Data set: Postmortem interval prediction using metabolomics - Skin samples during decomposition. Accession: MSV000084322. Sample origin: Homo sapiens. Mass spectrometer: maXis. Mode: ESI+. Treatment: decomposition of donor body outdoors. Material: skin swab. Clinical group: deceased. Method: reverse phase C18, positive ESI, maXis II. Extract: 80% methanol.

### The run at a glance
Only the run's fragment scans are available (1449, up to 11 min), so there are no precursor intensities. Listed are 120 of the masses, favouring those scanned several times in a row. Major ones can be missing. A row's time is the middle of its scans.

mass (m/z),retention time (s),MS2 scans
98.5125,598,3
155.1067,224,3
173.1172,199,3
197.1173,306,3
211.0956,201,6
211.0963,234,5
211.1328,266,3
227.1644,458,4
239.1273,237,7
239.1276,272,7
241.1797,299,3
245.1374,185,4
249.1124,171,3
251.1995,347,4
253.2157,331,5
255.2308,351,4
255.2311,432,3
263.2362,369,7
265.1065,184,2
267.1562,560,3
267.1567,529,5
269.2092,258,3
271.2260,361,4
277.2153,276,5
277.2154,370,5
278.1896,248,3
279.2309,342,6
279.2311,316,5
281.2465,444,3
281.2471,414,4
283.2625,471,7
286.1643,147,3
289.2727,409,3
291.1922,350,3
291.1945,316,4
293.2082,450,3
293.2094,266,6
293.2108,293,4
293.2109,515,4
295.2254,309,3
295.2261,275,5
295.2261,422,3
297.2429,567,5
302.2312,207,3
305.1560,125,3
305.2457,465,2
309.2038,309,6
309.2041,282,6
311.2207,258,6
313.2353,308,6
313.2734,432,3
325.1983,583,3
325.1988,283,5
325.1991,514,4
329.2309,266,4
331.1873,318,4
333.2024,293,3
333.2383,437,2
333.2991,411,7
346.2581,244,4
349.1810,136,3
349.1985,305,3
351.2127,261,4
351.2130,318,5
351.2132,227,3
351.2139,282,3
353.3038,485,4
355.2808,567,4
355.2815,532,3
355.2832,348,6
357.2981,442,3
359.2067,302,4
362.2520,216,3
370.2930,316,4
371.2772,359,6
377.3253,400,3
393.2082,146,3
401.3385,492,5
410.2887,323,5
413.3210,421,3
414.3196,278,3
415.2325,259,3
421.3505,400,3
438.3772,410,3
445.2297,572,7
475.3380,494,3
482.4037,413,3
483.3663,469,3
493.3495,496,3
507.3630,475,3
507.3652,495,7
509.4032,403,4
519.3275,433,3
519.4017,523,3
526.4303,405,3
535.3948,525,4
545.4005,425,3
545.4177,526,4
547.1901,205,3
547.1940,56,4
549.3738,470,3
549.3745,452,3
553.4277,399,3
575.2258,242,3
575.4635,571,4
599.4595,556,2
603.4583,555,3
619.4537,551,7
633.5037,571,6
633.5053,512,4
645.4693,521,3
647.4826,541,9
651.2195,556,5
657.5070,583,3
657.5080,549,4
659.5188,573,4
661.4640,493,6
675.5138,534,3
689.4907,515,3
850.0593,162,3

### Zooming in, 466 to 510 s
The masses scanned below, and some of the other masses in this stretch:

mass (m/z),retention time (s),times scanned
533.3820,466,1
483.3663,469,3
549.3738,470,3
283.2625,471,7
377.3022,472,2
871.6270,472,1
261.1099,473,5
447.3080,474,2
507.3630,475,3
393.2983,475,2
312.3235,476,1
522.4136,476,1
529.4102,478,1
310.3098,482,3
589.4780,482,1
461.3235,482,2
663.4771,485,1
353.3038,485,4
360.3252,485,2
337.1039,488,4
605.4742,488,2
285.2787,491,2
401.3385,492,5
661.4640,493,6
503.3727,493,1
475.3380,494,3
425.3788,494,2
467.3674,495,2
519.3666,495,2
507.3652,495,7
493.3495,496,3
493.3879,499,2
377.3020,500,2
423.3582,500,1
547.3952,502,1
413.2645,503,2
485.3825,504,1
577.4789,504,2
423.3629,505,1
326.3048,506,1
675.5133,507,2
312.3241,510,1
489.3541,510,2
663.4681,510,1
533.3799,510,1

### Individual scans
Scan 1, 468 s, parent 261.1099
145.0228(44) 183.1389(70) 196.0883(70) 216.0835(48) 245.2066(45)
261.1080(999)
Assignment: Composition C13H18NaO4+; not identified further. Another ion of the same compound would help confirm this.

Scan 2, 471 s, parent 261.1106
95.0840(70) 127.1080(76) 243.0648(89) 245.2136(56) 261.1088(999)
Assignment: Tentative composition C13H18NaO4+. Another ion of the same compound would help confirm this.

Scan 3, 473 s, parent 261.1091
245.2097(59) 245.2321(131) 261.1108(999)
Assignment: Tentative composition C13H18NaO4+. Another ion of the same compound would help confirm this.

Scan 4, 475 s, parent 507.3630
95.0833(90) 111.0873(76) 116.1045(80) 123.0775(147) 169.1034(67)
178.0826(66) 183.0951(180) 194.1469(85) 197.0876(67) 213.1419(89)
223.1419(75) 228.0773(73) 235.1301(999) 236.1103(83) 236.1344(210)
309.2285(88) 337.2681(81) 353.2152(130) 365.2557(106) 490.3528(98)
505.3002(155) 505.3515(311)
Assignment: Tentative composition C30H51O6+. Possibly formed in the source. Some main peaks are unassigned, so the spectrum may be mixed.

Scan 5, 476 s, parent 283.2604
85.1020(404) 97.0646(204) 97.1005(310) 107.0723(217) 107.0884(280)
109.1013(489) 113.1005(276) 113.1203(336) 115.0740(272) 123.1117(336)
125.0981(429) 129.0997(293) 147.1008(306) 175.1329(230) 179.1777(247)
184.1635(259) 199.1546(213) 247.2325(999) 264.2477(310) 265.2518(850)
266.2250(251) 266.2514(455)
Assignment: Neutral losses: H2O to 265.2518. Low-mass fragments fit 97.1005 C7H13+.

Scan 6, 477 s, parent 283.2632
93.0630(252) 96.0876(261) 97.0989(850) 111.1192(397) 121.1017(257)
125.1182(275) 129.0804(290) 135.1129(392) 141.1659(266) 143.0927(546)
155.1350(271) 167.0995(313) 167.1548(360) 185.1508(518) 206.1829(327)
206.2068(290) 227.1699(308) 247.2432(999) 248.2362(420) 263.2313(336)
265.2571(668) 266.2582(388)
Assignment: Composition C18H35O2+; not identified further. Some main peaks are unassigned, so the spectrum may be mixed.

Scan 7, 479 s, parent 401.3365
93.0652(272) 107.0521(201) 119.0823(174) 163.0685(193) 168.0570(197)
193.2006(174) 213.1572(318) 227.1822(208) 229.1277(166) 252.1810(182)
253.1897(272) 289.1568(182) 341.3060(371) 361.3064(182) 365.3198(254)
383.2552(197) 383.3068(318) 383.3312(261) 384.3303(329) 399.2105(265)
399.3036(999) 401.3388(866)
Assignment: Tentative composition C27H45O2+. This scan alone may not settle the call. Some main peaks are unassigned, so the spectrum may be mixed.

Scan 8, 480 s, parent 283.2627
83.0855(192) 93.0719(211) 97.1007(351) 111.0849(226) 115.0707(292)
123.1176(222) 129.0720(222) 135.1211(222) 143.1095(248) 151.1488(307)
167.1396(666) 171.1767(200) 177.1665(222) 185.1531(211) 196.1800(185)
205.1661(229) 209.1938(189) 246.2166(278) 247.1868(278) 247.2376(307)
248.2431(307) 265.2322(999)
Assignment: Tentative composition C18H35O2+. Some main peaks are unassigned, so the spectrum may be mixed.

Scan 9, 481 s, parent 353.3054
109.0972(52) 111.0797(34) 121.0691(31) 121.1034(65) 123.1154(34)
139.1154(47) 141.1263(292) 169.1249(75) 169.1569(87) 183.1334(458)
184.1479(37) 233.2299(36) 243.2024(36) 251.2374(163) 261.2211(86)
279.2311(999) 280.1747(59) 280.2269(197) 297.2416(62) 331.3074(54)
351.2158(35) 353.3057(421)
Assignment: Tentative composition C22H41O3+. This scan alone may not settle the call. Estimated probability 0.77.
Ranked candidates for C22H40O3 [M+H]+: tert-butyl 9-oxooctadec-10-enoate, CCCCCCCC=CC(=O)CCCCCCCC(=O)OC(C)(C)C: 10% | other: 90%
Assigned peaks: 353.3057: C22H41O3+ (precursor) | 297.2416: C18H33O3+ (loss of C4H8) | 279.2311: C18H31O2+ (loss of C4H10O) | 251.2374: C17H31O+ (loss of C5H10O2) | 169.1569: C11H21O+ (loss of C11H20O2) | 141.1263: C9H17O+

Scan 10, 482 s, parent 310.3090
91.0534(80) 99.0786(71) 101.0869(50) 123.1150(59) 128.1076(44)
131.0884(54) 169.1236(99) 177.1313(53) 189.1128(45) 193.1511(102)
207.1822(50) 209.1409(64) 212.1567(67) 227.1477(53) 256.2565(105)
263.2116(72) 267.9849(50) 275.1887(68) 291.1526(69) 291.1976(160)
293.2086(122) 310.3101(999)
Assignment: Tentative composition C20H40NO+. This scan alone may not settle the call.

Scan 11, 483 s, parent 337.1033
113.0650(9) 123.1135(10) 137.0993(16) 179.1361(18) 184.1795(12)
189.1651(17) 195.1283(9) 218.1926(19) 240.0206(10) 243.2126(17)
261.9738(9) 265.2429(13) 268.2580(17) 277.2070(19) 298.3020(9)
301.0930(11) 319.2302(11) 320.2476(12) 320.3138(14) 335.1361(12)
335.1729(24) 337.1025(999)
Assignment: Tentative composition C18H18NaO5+. Another ion of the same compound would help confirm this.

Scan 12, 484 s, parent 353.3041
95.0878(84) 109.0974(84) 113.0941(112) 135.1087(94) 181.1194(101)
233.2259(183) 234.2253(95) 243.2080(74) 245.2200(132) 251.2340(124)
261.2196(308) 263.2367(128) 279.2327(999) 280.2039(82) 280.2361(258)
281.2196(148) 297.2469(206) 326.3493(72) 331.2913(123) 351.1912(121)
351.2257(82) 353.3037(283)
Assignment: Tentative composition C22H41O3+. Some main peaks are unassigned, so the spectrum may be mixed.

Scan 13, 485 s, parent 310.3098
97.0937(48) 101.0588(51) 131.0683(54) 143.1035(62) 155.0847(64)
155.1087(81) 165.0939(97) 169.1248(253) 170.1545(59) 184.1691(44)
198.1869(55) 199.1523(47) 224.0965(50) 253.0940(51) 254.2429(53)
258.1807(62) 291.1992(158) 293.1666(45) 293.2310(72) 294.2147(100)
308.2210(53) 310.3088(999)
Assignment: Tentative composition C20H40NO+. This scan alone may not settle the call.

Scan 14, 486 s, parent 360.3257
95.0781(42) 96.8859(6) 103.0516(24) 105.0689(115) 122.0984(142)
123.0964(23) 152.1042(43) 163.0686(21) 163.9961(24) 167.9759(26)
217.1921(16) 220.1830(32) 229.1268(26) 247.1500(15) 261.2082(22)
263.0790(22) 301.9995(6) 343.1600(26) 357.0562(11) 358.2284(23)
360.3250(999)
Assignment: Ion C24H42NO+, likely [M+H]+ of C24H41NO; structure open.

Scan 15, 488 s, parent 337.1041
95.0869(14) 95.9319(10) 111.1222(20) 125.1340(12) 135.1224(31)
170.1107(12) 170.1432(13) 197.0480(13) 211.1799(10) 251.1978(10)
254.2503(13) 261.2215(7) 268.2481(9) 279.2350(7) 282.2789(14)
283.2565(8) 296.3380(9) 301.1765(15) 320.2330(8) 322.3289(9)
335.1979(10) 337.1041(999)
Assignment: Tentative composition C18H18NaO5+. Another ion of the same compound would help confirm this.

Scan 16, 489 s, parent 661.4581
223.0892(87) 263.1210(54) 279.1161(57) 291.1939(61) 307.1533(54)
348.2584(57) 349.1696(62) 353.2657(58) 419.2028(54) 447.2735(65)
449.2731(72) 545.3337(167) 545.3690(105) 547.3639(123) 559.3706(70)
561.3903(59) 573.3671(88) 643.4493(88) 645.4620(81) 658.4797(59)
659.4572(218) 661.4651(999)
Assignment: Neutral losses: H2O to 643.4493.

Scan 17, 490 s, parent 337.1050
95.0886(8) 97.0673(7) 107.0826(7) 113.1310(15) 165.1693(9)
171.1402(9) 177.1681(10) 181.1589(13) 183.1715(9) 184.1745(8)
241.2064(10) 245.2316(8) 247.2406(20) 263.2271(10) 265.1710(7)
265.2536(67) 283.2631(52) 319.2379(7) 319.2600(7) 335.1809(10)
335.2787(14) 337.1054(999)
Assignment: Tentative composition C18H18NaO5+. Another ion of the same compound would help confirm this.

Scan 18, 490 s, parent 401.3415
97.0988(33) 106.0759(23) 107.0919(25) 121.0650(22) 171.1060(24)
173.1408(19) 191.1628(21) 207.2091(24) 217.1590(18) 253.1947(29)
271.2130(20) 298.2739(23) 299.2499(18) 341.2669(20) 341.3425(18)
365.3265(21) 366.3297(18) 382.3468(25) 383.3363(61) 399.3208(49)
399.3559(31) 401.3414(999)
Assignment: Tentative composition C27H45O2+.

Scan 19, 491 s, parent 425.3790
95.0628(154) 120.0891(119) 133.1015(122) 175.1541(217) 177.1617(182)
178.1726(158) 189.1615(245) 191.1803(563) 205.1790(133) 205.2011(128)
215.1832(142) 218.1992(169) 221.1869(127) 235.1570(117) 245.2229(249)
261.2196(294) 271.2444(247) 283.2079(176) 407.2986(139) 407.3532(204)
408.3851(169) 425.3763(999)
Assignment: Tentative composition C30H49O+. Some main peaks are unassigned, so the spectrum may be mixed.

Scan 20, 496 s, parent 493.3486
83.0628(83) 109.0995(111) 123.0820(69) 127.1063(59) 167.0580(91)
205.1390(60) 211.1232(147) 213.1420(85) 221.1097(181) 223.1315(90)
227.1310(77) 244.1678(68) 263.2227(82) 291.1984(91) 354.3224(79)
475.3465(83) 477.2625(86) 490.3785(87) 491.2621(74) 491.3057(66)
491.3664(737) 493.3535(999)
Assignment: Low-mass fragments fit 123.0820 C8H11O+.

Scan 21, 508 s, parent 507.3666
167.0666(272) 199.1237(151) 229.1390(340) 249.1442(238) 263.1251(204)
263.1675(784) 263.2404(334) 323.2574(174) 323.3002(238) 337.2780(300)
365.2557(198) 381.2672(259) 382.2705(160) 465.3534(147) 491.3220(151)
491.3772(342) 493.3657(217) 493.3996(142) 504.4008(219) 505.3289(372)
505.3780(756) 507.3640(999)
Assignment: Not annotated.

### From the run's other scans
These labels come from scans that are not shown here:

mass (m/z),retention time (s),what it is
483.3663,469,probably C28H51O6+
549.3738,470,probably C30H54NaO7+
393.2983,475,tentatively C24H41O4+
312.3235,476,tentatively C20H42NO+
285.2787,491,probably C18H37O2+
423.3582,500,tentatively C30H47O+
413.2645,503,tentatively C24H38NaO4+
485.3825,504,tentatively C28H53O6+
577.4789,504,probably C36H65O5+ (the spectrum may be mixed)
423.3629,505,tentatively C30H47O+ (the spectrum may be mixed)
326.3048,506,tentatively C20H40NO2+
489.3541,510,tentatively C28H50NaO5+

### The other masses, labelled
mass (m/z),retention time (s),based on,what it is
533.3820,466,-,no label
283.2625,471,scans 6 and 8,probably C18H35O2+ (the spectrum may be mixed)
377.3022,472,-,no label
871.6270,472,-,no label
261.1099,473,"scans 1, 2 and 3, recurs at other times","probably C13H18NaO4+ (perhaps background, or a peak's tail)"
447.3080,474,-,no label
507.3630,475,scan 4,tentatively C30H51O6+ (the spectrum may be mixed)
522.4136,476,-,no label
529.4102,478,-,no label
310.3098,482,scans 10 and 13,tentatively C20H40NO+
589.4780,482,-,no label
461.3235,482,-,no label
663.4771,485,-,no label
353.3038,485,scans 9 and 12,tentatively C22H41O3+
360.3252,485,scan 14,probably C24H41NO [M+H]+
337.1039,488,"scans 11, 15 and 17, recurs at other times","tentatively C18H18NaO5+ (perhaps background, or a peak's tail)"
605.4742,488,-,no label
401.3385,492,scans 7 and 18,tentatively C27H45O2+ (the spectrum may be mixed)
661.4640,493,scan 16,no label
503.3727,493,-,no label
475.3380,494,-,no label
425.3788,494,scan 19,tentatively C30H49O+ (the spectrum may be mixed)
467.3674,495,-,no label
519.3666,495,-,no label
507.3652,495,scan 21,no label
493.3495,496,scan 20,no label
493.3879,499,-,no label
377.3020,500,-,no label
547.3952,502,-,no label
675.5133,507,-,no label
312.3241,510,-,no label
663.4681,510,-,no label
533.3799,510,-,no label